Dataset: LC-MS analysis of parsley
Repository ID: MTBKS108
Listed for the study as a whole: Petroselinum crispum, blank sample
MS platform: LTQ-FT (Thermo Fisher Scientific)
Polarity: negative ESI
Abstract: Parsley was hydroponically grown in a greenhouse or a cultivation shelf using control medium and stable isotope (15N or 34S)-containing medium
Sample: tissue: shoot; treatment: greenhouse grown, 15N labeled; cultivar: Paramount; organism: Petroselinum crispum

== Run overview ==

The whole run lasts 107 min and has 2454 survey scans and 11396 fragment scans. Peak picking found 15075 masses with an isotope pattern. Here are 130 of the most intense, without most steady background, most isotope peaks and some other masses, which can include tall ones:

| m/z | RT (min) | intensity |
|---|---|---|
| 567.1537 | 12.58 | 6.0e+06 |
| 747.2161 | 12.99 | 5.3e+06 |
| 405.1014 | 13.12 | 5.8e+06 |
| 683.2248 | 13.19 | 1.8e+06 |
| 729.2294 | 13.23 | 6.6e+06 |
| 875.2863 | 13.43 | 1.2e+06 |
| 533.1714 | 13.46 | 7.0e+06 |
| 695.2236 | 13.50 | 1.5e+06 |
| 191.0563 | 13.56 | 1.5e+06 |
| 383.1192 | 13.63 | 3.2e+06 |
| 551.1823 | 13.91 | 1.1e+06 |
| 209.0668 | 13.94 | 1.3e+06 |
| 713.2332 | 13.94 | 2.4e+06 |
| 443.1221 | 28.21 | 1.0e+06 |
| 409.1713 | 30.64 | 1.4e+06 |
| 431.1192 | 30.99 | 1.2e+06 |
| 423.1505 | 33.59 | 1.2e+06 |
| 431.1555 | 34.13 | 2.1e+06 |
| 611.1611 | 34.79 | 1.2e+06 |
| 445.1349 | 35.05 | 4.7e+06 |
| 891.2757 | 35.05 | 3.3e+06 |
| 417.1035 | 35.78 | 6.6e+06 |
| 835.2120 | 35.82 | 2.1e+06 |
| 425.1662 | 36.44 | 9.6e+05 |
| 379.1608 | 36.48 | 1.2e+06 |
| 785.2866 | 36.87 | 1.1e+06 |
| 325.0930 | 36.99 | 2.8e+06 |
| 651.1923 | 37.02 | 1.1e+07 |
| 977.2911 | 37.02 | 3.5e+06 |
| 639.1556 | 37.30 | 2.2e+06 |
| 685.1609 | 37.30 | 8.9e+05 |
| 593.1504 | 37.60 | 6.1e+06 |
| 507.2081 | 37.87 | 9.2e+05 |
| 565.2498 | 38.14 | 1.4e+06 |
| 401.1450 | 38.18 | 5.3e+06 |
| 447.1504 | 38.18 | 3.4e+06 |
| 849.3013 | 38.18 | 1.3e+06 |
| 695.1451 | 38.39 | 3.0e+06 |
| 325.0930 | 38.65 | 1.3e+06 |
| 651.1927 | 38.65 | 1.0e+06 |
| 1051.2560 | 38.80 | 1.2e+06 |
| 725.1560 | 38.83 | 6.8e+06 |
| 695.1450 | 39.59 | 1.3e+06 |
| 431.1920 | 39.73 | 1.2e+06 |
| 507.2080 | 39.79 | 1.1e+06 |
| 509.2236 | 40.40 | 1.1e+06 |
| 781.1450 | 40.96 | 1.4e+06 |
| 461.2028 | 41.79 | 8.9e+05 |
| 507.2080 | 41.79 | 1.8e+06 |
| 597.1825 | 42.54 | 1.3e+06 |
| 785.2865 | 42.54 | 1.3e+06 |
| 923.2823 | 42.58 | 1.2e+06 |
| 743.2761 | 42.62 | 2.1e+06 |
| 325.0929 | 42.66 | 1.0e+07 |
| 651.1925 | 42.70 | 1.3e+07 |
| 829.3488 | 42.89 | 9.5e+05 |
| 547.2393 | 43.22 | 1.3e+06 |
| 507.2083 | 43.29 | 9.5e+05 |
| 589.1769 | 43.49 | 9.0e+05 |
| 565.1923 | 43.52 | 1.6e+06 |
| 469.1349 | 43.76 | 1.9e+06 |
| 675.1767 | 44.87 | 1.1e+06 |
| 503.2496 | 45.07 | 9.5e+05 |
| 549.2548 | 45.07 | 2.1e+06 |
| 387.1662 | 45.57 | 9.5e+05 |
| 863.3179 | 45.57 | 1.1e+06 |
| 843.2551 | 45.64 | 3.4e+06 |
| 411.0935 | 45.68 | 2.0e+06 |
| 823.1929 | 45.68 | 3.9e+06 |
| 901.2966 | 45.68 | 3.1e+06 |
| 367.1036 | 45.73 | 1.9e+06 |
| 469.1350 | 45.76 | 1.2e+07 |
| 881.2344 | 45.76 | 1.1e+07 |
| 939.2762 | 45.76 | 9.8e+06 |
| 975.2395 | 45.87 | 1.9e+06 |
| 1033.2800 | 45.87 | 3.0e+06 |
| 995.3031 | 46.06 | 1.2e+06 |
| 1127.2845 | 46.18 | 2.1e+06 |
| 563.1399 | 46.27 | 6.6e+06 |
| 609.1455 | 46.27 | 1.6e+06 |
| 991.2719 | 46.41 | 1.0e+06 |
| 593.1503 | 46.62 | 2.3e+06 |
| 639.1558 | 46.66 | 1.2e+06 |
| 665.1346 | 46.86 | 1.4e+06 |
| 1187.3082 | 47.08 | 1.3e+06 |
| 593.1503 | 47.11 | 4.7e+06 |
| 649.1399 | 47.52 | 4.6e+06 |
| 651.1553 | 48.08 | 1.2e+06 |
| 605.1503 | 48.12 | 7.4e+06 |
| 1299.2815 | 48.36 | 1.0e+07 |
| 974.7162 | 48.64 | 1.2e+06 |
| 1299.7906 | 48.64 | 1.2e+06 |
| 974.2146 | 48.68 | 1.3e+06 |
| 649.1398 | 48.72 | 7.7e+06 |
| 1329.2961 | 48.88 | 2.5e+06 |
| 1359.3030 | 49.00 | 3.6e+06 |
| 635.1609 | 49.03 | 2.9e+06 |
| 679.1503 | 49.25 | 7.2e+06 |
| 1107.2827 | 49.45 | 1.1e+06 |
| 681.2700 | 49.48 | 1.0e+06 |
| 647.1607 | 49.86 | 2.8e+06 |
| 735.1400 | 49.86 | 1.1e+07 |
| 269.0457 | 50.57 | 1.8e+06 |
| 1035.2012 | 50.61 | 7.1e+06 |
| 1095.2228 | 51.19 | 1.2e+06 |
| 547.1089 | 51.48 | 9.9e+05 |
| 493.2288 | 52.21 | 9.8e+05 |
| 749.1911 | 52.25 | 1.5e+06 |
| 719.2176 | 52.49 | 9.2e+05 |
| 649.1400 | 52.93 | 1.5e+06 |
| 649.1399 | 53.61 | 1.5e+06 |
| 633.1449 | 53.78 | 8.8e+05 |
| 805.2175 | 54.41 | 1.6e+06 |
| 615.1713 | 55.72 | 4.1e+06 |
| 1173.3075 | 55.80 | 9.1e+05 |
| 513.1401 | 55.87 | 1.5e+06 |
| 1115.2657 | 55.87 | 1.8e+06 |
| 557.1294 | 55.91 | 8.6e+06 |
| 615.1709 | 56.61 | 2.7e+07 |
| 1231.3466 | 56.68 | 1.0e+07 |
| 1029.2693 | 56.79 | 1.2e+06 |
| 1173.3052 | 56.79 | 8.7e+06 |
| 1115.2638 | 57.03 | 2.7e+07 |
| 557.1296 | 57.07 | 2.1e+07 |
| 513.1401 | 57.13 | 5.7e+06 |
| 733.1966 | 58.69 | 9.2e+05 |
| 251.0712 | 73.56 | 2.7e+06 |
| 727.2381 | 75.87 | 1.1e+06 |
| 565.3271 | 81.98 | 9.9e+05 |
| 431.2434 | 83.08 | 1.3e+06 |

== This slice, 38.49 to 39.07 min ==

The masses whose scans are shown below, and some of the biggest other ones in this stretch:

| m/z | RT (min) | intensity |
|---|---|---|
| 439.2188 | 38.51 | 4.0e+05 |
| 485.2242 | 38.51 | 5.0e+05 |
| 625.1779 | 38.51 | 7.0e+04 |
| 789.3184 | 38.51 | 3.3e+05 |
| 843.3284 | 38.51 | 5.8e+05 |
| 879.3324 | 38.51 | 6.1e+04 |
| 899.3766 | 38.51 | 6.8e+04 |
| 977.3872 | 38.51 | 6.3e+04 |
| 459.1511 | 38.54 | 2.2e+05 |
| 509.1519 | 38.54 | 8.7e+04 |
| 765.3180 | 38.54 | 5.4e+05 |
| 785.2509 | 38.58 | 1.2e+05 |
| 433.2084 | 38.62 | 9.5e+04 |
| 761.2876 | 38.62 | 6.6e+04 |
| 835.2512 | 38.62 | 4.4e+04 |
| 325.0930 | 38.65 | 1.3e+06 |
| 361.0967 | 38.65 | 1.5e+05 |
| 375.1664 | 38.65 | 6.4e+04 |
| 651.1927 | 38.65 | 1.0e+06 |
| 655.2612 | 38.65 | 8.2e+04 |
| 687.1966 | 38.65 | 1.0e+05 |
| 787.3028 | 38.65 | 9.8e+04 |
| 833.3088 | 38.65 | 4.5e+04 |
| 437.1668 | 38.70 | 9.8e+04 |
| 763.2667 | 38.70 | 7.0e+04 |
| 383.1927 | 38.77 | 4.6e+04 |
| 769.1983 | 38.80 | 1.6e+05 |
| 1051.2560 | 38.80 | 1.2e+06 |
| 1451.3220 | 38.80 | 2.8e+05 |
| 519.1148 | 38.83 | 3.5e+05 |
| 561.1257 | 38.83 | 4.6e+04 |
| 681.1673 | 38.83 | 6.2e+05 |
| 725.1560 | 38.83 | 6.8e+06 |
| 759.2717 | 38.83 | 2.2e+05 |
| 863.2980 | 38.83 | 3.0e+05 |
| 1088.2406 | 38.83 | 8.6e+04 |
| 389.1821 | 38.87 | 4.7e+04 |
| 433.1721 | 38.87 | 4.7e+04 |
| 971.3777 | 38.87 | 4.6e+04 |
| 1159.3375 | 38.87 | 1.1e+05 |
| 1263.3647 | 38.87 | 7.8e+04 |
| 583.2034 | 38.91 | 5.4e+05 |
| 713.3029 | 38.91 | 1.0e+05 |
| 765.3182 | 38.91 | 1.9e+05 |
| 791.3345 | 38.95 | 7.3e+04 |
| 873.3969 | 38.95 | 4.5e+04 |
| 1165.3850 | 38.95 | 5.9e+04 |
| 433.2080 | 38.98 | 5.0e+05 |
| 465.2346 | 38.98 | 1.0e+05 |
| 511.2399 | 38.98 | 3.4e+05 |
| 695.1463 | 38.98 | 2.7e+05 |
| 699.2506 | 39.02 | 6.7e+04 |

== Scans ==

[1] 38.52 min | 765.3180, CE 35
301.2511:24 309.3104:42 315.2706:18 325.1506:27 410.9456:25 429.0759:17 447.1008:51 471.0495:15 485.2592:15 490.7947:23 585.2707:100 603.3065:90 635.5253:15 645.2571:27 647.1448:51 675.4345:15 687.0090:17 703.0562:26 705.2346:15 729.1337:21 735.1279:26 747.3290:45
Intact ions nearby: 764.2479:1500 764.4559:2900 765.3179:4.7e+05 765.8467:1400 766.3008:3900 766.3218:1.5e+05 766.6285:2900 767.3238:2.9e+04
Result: Tentative composition C34H53O19-. A better scan would help confirm this.

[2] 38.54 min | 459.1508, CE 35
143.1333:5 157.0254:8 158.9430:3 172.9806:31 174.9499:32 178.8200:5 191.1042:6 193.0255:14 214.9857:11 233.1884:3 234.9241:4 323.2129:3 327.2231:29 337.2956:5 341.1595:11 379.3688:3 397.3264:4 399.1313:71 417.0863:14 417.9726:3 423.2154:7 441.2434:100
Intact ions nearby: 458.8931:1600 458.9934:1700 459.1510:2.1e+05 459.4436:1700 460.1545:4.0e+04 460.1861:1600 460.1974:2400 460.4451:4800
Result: Neutral losses: C2H4O2 to 399.1313. Tentative composition C20H27O12-. Much of the strong signal is not assigned to this ion.

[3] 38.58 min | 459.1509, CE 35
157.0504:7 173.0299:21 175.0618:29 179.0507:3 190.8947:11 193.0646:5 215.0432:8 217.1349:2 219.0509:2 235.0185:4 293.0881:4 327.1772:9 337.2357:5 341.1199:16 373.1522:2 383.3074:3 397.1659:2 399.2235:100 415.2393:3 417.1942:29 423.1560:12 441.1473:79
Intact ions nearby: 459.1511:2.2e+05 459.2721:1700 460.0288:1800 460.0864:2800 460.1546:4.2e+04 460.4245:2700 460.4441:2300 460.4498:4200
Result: Tentative composition C20H27O12-. A better scan would help confirm this. Much of the strong signal is not assigned to this ion.

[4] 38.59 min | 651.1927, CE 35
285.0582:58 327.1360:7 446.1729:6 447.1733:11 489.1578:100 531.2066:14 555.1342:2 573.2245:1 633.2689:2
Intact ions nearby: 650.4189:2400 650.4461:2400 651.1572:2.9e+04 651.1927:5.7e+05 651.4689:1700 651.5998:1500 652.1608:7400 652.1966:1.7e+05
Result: Tentative composition C30H35O16-. Confidence 0.80.

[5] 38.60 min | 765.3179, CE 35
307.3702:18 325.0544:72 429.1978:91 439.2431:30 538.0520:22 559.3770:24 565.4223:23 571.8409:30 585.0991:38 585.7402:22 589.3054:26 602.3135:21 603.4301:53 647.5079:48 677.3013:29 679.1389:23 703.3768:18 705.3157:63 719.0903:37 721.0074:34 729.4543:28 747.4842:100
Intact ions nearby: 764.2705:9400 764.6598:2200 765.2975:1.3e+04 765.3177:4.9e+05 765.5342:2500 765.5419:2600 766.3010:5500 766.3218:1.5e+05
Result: Tentative composition C34H53O19-. A better scan would help confirm this. Much of the strong signal is not assigned to this ion.

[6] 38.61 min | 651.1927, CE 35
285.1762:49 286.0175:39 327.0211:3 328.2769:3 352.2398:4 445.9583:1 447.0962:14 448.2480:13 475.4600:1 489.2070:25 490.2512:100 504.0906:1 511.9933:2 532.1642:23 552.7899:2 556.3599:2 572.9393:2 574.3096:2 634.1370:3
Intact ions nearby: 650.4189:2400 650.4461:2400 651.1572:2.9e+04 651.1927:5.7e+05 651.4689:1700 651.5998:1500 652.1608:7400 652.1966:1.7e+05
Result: Tentative composition C30H35O16-. A better scan would help confirm this. Much of the strong signal is not assigned to this ion.

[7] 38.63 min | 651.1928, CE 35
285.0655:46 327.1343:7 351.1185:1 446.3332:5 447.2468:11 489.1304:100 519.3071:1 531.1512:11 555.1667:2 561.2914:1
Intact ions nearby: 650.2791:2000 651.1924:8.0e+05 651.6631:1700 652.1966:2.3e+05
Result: Tentative composition C30H35O16-. A better scan would help confirm this. Much of the strong signal is not assigned to this ion.

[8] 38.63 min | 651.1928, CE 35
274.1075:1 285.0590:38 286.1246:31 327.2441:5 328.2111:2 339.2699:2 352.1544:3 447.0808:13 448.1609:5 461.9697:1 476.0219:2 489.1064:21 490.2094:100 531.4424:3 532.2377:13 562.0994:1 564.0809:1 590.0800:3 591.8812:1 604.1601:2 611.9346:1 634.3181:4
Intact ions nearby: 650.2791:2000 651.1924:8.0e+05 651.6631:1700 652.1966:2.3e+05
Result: Tentative composition C30H35O16-. A better scan would help confirm this. Much of the strong signal is not assigned to this ion.

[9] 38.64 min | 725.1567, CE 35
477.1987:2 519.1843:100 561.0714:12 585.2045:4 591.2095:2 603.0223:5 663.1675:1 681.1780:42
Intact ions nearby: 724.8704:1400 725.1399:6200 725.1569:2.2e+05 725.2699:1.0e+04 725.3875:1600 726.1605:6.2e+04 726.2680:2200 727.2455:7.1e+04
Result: Tentative composition C31H33O20-. A better scan would help confirm this.

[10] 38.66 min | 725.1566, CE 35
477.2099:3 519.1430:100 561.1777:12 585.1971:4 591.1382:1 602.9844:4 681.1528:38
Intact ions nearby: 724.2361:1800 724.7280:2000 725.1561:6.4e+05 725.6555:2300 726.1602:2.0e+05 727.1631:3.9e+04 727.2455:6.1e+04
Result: Tentative composition C31H33O20-. A better scan would help confirm this. Much of the strong signal is not assigned to this ion.

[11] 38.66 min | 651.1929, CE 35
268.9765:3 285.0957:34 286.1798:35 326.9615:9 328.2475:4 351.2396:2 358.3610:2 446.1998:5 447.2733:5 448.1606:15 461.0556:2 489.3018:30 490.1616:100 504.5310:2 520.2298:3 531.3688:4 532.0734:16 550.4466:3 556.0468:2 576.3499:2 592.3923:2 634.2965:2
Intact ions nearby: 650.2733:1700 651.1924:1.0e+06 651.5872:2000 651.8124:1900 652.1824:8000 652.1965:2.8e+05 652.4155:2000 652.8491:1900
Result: Tentative composition C30H35O16-. A better scan would help confirm this. Confidence 0.78.

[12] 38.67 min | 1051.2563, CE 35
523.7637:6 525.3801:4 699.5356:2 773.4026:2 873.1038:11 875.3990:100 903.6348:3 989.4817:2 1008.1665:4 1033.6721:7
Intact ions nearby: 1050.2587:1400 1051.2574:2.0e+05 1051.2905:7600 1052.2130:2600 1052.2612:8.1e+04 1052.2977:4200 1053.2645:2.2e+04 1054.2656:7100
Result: Tentative composition C46H51O28-. A better scan would help confirm this. Much of the strong signal is not assigned to this ion.

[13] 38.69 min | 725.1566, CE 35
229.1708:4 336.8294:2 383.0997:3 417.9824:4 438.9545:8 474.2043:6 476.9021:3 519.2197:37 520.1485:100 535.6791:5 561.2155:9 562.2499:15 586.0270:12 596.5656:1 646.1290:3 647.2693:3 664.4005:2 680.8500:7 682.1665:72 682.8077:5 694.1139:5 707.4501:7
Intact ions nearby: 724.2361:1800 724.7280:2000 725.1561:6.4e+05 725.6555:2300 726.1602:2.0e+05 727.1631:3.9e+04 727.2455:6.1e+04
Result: Tentative composition C31H33O20-. A better scan would help confirm this. Much of the strong signal is not assigned to this ion.

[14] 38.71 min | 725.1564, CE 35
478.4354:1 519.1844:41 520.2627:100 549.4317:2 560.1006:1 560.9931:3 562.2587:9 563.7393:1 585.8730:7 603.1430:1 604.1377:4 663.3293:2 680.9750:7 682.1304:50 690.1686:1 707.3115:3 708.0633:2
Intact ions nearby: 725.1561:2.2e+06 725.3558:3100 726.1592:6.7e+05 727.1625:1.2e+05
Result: Tentative composition C31H33O20-. A better scan would help confirm this. Much of the strong signal is not assigned to this ion.

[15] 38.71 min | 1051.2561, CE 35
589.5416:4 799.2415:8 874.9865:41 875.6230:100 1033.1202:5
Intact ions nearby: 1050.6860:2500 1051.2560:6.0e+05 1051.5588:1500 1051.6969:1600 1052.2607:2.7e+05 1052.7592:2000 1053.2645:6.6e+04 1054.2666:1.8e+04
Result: Tentative composition C46H51O28-. A better scan would help confirm this. Much of the strong signal is not assigned to this ion.

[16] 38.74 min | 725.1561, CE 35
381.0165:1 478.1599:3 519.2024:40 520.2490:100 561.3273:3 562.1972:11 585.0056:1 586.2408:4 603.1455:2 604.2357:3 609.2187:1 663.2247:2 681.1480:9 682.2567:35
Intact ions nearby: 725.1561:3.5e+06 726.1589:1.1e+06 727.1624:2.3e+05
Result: Tentative composition C31H33O20-. A better scan would help confirm this. Much of the strong signal is not assigned to this ion.

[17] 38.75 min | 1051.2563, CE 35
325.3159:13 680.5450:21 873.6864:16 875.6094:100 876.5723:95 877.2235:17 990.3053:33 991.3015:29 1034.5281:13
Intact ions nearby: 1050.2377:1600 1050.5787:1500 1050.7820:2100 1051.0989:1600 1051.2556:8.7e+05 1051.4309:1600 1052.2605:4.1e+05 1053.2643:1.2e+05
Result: Tentative composition C46H51O28-. A better scan would help confirm this. Much of the strong signal is not assigned to this ion.

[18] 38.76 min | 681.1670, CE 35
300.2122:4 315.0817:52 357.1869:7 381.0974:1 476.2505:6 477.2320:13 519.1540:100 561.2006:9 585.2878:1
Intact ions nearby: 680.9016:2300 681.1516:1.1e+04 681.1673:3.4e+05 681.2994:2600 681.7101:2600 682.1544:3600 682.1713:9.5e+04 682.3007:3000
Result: Tentative composition C30H33O18-. A better scan would help confirm this.

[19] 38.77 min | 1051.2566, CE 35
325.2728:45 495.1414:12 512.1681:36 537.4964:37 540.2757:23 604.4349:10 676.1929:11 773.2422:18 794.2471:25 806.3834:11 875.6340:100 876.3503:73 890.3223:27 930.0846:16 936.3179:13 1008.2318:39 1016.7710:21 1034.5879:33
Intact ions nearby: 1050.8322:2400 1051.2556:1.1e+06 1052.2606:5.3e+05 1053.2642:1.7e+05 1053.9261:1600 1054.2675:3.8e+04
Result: Tentative composition C46H51O28-. A better scan would help confirm this. Much of the strong signal is not assigned to this ion.

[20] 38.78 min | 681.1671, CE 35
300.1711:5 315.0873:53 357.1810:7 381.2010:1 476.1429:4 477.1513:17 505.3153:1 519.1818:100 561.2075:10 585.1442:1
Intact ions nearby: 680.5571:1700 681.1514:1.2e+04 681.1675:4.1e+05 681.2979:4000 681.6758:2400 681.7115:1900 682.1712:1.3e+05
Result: Tentative composition C30H33O18-. A better scan would help confirm this. Much of the strong signal is not assigned to this ion.

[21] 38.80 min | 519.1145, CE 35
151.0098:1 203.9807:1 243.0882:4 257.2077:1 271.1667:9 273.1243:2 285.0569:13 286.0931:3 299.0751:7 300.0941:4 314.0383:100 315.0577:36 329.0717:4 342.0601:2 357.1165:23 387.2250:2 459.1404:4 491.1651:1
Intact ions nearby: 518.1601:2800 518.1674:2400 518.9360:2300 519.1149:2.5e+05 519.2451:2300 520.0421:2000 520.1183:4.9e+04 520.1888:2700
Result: Tentative composition C24H23O13-. Possibly formed in the source. Much of the strong signal is not assigned to this ion.

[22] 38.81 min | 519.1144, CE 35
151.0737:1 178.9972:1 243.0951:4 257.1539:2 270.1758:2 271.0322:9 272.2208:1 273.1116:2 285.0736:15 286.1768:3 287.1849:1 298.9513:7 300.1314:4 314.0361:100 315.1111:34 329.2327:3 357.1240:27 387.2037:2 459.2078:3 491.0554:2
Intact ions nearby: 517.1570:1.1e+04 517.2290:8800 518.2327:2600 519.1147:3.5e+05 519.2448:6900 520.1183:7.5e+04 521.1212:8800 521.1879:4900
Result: Tentative composition C24H23O13-. Possibly formed in the source. Much of the strong signal is not assigned to this ion.

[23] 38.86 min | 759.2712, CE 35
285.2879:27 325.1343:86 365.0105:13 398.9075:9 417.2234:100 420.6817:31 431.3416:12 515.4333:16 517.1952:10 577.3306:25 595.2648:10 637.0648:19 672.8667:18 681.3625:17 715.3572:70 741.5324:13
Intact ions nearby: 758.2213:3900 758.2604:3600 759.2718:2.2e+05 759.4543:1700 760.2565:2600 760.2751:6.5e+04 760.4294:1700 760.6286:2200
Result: Tentative composition C34H47O19-. A better scan would help confirm this. Much of the strong signal is not assigned to this ion.

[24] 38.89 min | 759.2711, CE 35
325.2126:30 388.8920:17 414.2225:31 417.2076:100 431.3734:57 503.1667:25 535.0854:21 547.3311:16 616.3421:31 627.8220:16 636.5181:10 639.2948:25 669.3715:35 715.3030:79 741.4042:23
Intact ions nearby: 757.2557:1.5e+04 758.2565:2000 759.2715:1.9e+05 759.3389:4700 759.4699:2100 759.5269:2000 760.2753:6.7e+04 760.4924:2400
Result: Tentative composition C34H47O19-. A better scan would help confirm this. Much of the strong signal is not assigned to this ion.

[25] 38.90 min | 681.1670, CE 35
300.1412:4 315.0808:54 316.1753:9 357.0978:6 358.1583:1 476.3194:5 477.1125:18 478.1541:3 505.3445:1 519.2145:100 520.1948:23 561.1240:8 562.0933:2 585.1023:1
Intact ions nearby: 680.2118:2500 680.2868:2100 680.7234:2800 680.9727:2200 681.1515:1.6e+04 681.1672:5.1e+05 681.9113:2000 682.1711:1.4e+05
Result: Tentative composition C30H33O18-. A better scan would help confirm this. Much of the strong signal is not assigned to this ion.

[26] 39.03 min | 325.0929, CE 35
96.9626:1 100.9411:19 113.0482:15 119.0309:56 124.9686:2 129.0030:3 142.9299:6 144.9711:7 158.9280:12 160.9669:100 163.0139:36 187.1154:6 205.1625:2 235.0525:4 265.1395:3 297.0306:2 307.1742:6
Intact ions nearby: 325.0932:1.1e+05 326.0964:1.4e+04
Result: Tentative composition C15H17O8-. A better scan would help confirm this. Much of the strong signal is not assigned to this ion.

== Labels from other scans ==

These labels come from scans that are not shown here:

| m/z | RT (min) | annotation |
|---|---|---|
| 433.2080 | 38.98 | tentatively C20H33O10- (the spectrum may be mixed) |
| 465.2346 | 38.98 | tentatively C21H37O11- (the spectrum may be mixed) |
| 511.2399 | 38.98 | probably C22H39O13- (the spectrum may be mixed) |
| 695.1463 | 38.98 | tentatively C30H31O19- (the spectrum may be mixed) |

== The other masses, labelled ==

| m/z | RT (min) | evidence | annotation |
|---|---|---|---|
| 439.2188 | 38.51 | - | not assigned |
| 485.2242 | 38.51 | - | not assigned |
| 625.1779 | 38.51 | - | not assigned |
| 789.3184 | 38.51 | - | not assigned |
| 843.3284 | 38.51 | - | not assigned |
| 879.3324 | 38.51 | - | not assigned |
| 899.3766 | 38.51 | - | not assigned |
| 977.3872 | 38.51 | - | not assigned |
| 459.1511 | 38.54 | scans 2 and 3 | tentatively C20H27O12- (the spectrum may be mixed) |
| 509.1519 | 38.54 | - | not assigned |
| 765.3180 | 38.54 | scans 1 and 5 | tentatively C34H53O19- |
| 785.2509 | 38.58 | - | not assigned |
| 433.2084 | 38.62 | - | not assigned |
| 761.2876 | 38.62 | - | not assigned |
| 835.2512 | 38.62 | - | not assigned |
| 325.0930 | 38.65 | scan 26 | tentatively C15H17O8- (the spectrum may be mixed) |
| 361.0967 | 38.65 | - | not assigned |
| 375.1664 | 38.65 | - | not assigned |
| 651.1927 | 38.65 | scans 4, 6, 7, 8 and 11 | tentatively C30H35O16- |
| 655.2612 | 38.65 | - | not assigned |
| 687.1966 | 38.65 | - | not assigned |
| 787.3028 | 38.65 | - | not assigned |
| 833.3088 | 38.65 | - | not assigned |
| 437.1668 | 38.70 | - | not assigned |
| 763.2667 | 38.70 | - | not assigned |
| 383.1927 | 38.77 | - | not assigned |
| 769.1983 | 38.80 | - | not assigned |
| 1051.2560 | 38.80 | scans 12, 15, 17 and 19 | tentatively C46H51O28- (the spectrum may be mixed) |
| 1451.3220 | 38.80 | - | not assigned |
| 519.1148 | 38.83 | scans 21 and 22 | tentatively C24H23O13- (the spectrum may be mixed) |
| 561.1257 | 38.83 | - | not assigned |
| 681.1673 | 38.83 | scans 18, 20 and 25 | tentatively C30H33O18- |
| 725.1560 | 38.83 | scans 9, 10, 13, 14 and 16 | tentatively C31H33O20- |
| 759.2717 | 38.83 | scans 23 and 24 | tentatively C34H47O19- (the spectrum may be mixed) |
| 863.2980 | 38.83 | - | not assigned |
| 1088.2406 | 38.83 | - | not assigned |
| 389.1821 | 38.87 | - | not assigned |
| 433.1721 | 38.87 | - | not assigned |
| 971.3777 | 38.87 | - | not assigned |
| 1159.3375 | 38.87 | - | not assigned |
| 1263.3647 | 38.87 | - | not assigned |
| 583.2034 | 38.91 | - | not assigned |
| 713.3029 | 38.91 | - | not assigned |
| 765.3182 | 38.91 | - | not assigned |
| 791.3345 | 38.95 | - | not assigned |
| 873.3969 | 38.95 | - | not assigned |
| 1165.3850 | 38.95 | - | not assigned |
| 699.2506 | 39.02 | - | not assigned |